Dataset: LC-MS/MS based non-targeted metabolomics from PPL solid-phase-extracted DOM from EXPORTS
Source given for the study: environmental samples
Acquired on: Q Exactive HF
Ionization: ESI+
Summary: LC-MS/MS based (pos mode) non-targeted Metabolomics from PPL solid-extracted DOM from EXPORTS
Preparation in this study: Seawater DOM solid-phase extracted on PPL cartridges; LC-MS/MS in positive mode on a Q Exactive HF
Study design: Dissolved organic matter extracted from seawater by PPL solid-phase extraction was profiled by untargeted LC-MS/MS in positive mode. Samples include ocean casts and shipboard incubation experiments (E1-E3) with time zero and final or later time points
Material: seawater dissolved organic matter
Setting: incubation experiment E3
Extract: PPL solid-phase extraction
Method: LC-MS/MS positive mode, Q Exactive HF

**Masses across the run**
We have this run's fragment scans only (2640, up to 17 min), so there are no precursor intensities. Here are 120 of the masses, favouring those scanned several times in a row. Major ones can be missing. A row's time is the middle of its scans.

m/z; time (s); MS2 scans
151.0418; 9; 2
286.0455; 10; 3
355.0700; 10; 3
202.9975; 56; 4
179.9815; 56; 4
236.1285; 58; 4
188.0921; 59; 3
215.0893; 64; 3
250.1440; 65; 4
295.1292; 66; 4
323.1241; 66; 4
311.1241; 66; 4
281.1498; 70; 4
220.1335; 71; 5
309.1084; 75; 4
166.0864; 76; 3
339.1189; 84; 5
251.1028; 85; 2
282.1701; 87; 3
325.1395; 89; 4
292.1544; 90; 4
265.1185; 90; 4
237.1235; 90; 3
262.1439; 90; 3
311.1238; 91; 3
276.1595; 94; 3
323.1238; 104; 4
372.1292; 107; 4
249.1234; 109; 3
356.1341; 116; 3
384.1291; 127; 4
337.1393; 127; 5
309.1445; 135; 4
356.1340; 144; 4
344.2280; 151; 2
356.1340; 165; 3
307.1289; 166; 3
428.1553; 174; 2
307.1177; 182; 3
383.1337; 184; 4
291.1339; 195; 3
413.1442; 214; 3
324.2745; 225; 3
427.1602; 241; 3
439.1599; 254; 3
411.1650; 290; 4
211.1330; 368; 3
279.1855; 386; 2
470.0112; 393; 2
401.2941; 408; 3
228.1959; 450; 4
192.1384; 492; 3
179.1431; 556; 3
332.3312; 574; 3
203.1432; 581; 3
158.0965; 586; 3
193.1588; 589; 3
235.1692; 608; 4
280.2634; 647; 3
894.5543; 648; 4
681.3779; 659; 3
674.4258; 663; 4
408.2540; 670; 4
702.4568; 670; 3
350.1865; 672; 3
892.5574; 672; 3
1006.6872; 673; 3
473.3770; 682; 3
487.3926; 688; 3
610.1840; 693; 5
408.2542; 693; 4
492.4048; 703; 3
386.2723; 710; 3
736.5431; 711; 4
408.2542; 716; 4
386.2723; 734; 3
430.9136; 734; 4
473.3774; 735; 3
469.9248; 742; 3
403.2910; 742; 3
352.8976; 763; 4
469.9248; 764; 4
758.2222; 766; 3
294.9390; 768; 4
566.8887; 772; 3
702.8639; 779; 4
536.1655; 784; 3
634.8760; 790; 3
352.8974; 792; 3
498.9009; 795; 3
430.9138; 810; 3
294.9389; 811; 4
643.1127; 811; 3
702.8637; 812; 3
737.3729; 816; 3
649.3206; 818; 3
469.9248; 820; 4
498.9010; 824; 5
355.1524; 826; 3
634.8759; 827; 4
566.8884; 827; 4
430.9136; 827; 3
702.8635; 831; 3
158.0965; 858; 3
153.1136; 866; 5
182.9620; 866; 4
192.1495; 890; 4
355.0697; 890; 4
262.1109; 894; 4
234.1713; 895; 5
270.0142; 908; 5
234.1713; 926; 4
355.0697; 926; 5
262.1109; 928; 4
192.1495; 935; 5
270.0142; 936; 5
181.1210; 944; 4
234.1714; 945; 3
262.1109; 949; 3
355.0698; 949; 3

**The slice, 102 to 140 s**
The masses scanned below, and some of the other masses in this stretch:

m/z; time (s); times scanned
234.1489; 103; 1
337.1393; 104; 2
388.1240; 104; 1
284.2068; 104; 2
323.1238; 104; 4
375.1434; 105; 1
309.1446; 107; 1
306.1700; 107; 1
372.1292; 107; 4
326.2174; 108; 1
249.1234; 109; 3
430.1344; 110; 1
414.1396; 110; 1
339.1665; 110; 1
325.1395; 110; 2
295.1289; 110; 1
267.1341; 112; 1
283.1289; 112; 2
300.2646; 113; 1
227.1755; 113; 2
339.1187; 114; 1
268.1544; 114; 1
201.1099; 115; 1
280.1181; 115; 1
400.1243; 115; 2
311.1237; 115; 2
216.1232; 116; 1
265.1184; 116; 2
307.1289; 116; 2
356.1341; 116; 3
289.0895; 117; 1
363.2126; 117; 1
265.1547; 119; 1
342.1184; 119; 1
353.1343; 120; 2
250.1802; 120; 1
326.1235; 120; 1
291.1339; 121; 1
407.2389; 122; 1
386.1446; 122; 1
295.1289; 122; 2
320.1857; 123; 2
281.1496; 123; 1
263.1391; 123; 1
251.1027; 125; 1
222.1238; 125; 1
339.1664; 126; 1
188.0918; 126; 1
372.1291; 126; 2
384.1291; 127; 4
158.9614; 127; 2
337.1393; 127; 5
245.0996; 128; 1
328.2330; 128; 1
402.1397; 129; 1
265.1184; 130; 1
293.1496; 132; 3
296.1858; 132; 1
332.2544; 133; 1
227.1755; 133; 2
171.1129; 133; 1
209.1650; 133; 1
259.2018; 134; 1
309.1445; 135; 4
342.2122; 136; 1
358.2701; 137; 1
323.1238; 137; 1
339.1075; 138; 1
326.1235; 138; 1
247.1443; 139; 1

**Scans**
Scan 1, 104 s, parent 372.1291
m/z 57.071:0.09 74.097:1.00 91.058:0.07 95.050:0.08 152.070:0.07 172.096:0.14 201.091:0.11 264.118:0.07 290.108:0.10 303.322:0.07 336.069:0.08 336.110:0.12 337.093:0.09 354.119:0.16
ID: Tentative composition C16H22NO9+.

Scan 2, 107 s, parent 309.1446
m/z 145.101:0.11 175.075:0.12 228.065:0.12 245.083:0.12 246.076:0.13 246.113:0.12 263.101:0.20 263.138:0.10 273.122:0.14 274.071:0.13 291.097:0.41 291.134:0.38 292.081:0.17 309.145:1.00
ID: Assigned product ions: 291.134 C15H19N2O4+, 246.076 C13H12NO4+, 228.065 C13H10NO3+, 175.075 C11H11O2+. Tentative composition C15H21N2O5+.

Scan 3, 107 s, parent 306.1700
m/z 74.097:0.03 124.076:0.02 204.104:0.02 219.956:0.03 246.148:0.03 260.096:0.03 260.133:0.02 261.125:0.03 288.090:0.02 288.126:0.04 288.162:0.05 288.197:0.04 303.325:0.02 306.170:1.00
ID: Fragment formulas: 246.148 C15H20NO2+, 124.076 C7H10NO+, 74.097 C4H12N+. Tentative composition C17H24NO4+.

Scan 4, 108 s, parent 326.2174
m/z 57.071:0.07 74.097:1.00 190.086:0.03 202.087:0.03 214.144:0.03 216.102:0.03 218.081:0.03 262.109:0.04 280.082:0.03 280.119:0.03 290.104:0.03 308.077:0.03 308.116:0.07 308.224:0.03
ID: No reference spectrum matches. Ranked ion formulas (unconfirmed): C14H32NO7+ 0.14. Fragments with one fitting formula: 74.097 C4H12N+.

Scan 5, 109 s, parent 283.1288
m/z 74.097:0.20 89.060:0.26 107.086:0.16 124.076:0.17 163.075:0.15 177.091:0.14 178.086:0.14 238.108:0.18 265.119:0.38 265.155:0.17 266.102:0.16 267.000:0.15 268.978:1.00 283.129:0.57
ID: Peaks explained: 265.119 C13H17N2O4+, 238.108 C12H16NO4+, 89.060 C4H9O2+, 74.097 C4H12N+. Tentative composition C13H19N2O5+.

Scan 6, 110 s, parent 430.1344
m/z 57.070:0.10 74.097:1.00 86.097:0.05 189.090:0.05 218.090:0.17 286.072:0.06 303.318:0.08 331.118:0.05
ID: Tentative composition C22H25ClN3O2S+. This scan alone may not settle the call.

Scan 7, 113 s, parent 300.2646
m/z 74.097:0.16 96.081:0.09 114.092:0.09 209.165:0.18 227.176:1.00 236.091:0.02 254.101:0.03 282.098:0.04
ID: Peaks explained: 227.176 C12H23N2O2+, 96.081 C6H10N+, 74.097 C4H12N+. Tentative composition C16H34N3O2+.

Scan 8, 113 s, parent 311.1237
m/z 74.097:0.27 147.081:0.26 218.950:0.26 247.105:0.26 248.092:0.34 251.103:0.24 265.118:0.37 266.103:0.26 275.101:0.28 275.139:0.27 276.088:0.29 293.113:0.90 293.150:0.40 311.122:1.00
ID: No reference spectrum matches. Formula: undetermined. Neutral losses: H2O to 293.113, H2O + NH3 to 276.088, CH3NO to 266.103, C2H4O2 to 251.103. Fragments with one fitting formula: 74.097 C4H12N+.

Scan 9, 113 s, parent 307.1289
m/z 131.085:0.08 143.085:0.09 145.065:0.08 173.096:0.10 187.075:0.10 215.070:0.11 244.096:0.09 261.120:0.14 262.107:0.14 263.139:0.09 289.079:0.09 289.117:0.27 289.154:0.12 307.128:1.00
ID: Tentative composition C15H19N2O5+. This scan alone may not settle the call.

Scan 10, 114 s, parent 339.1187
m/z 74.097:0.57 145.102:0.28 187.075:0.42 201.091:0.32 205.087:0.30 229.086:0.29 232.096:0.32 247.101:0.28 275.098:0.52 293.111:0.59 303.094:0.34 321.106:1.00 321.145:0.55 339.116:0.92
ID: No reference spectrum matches. Formula: undetermined. Fragments with one fitting formula: 145.102 C11H13+, 74.097 C4H12N+.

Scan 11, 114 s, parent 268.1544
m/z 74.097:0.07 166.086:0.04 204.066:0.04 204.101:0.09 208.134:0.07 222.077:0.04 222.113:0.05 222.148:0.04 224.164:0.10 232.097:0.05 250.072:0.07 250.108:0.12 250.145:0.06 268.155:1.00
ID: Ion formula C14H22NO4+; adduct and structure open. This scan alone may not settle the call.

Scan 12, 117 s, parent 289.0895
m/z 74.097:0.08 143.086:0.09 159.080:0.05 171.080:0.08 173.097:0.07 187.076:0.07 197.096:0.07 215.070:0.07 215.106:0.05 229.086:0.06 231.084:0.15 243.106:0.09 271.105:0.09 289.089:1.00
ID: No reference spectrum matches. Formula: undetermined. Fragments with one fitting formula: 171.080 C12H11O+, 159.080 C11H11O+, 143.086 C11H11+, 74.097 C4H12N+.

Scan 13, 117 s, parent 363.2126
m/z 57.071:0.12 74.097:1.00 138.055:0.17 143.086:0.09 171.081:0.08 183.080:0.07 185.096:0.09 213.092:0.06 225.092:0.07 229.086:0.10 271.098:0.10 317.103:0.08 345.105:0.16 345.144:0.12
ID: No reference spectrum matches. Ranked ion formulas (unconfirmed): C16H31N2O7+ 0.16. Fragments with one fitting formula: 143.086 C11H11+, 74.097 C4H12N+, 57.071 C4H9+.

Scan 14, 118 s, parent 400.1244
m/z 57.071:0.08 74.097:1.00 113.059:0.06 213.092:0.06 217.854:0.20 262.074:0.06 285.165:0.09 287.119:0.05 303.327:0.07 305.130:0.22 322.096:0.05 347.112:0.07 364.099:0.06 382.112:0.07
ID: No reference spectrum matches. Ranked ion formulas (unconfirmed): C21H23ClN3OS+ 0.58; C18H21ClF2N3O3+ 0.20. Top candidate: [M+H]+ of C21H22ClN3OS. Under C21H23ClN3OS+: fragment formulas: 262.074 C13H13ClN3O+, 74.097 C4H12N+, 57.071 C4H9+.

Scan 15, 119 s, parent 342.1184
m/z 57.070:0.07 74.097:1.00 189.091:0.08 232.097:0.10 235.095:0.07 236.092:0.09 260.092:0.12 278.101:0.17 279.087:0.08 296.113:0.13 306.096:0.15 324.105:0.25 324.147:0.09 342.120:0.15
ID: Fragment formulas: 296.113 C14H18NO6+, 260.092 C14H14NO4+, 232.097 C13H14NO3+, 74.097 C4H12N+. Ion C15H20NO8+, likely [M+H]+ of C15H19NO8; structure open.

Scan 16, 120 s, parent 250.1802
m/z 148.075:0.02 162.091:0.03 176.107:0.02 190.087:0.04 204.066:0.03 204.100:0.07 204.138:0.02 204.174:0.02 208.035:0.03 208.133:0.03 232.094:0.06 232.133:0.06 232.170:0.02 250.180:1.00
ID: Peaks explained: 232.170 C15H22NO+, 208.133 C12H18NO2+, 204.138 C13H18NO+, 176.107 C11H14NO+, 162.091 C10H12NO+, 148.075 C9H10NO+. Tentative composition C15H24NO2+.

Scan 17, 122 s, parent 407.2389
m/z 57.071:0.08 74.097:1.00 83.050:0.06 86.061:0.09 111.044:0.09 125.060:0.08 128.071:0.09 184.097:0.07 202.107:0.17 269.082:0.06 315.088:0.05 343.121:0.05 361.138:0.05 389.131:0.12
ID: Tentative composition C18H35N2O8+. This ion alone may not settle the call.

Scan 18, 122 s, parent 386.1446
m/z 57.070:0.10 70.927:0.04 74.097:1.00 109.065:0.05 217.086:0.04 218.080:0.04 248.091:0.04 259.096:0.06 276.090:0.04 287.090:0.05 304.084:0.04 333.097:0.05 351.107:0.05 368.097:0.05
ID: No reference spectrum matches. Formula: undetermined. Fragments with one fitting formula: 74.097 C4H12N+, 57.070 C4H9+.

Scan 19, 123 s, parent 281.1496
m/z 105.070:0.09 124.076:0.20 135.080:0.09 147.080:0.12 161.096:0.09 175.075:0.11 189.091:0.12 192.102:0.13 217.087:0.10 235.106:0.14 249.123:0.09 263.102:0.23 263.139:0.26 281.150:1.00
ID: Peaks explained: 263.139 C14H19N2O3+, 192.102 C11H14NO2+, 124.076 C7H10NO+. Tentative composition C14H21N2O4+.

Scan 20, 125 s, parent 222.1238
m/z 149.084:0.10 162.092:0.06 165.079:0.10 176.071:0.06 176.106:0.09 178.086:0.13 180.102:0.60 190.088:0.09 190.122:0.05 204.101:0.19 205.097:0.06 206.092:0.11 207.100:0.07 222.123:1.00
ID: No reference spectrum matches. Formula: undetermined. Neutral losses: NH3 to 205.097.

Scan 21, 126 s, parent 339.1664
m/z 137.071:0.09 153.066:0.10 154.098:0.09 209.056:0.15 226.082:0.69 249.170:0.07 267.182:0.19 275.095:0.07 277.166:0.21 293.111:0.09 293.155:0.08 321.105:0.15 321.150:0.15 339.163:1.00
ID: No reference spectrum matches. Ranked ion formulas (unconfirmed): C15H23N4O5+ 0.20. Fragments with one fitting formula: 154.098 C7H12N3O+, 153.066 C7H9N2O2+.

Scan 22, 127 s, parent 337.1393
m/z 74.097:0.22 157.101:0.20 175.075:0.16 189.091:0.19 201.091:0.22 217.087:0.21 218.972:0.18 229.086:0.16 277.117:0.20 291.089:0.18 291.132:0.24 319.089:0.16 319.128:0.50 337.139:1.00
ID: Fragment formulas: 201.091 C13H13O2+, 74.097 C4H12N+. Tentative composition C16H21N2O6+.

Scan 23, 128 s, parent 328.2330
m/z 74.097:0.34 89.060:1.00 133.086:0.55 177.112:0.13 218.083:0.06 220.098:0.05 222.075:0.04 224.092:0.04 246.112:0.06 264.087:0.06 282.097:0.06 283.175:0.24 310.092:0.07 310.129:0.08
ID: Tentative composition C14H34NO7+. This scan alone may not settle the call.

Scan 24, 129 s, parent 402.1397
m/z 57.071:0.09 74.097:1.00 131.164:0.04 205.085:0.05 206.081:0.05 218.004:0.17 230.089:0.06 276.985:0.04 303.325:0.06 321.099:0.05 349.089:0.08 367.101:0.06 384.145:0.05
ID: Tentative composition C17H24NO10+. This ion alone may not settle the call.

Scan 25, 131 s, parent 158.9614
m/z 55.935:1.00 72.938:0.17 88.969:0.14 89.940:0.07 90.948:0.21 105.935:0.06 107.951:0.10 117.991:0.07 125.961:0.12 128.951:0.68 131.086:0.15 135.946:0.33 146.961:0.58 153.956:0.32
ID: Reads as salt cluster ion.

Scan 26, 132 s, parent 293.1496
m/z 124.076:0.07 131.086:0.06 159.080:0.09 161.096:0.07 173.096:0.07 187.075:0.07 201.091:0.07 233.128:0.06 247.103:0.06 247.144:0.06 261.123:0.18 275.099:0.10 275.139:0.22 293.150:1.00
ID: Peaks explained: 275.139 C15H19N2O3+, 201.091 C13H13O2+, 159.080 C11H11O+. Ion C15H21N2O4+, likely [M+H]+ of C15H20N2O4; structure open.

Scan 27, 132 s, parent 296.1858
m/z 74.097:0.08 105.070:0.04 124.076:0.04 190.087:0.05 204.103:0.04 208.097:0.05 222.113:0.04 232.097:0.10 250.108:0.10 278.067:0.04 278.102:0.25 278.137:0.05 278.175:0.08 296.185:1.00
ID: Assigned ions: 278.175 C16H24NO3+, 222.113 C12H16NO3+, 208.097 C11H14NO3+, 124.076 C7H10NO+, 105.070 C8H9+, 74.097 C4H12N+. Tentative composition C16H26NO4+.

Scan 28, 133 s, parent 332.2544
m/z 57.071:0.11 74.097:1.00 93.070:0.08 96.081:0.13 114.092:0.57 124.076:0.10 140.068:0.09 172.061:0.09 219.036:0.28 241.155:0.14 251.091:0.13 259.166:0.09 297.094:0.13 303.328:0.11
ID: Tentative composition C16H34N3O4+. This ion alone may not settle the call.

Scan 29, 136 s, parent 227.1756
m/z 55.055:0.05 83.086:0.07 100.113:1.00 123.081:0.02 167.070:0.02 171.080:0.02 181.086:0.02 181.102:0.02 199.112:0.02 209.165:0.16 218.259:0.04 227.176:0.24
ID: [M+H]+ of C12H22N2O2; best candidate, uncertain: 1,8-diazacyclotetradecane-2,7-dione, O=C1CCCCC(=O)NCCCCCCN1.
Candidates for C12H22N2O2 [M+H]+, with the chance of each: 1,8-diazacyclotetradecane-2,7-dione, O=C1CCCCC(=O)NCCCCCCN1 (60%); something else (40%)

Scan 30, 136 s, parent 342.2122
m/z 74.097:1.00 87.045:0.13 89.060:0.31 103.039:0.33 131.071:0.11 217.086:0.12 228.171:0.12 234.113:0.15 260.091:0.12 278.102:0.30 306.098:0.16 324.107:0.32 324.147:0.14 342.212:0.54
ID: Peaks explained: 103.039 C4H7O3+, 89.060 C4H9O2+. Tentative composition C14H32NO8+.

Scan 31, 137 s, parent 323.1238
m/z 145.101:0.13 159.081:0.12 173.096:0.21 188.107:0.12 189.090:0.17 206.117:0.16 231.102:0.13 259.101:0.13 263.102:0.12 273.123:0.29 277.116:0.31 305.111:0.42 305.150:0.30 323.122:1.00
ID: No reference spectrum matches. Formula: undetermined. Fragments with one fitting formula: 173.096 C12H13O+, 145.101 C11H13+.

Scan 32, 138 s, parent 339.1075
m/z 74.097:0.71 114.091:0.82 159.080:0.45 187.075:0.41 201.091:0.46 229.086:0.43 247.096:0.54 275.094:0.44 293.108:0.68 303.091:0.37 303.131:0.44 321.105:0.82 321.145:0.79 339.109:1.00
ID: Ion formula C16H19O8+; adduct and structure open. This scan alone may not settle the call.

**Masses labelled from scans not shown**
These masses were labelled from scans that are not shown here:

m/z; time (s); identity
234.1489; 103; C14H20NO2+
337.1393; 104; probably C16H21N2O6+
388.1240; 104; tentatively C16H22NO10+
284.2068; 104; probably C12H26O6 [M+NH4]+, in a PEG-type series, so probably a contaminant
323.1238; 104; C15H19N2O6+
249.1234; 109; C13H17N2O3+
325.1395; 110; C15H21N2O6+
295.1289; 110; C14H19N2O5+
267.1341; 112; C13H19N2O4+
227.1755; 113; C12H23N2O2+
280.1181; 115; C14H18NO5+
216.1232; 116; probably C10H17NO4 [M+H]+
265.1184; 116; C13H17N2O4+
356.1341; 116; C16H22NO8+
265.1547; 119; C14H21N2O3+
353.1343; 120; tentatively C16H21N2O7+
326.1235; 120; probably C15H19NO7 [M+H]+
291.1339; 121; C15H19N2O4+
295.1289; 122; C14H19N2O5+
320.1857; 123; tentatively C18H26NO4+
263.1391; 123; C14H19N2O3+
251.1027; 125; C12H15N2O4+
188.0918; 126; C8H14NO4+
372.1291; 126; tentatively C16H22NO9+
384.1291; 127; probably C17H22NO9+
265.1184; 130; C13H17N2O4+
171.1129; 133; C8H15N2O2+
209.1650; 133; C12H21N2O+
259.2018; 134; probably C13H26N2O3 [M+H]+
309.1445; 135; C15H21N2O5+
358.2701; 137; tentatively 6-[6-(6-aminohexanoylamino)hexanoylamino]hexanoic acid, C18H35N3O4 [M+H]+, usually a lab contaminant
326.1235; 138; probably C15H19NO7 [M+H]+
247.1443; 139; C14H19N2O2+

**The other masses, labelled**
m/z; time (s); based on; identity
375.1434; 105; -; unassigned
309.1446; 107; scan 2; tentatively C15H21N2O5+
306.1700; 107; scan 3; tentatively C17H24NO4+
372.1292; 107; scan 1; tentatively C16H22NO9+
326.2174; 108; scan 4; unassigned
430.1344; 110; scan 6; tentatively C22H25ClN3O2S+
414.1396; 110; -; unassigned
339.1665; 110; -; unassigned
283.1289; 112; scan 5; tentatively C13H19N2O5+
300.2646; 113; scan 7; tentatively C16H34N3O2+
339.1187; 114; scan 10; unassigned
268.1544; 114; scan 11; probably C14H22NO4+
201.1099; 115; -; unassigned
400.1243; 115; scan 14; unassigned
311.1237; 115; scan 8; unassigned
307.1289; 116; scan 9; tentatively C15H19N2O5+
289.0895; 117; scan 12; unassigned
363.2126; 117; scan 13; unassigned
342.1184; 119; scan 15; probably C15H19NO8 [M+H]+
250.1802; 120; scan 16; tentatively C15H24NO2+
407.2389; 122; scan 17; tentatively C18H35N2O8+
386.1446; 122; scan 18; unassigned
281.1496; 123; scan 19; tentatively C14H21N2O4+
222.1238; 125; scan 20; unassigned
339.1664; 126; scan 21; unassigned
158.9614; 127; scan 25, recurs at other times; probably a salt cluster ion (perhaps background, or a peak's tail)
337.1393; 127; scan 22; tentatively C16H21N2O6+
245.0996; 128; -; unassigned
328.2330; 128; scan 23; tentatively C14H34NO7+, in a PEG-type series, so probably a contaminant
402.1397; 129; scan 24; tentatively C17H24NO10+
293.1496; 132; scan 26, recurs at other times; probably C15H20N2O4 [M+H]+ (perhaps background, or a peak's tail)
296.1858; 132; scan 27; tentatively C16H26NO4+
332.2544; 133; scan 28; tentatively C16H34N3O4+
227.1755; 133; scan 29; tentatively 1,8-diazacyclotetradecane-2,7-dione, C12H22N2O2 [M+H]+, usually a lab contaminant
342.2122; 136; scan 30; tentatively C14H32NO8+
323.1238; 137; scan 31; unassigned
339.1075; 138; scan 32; probably C16H19O8+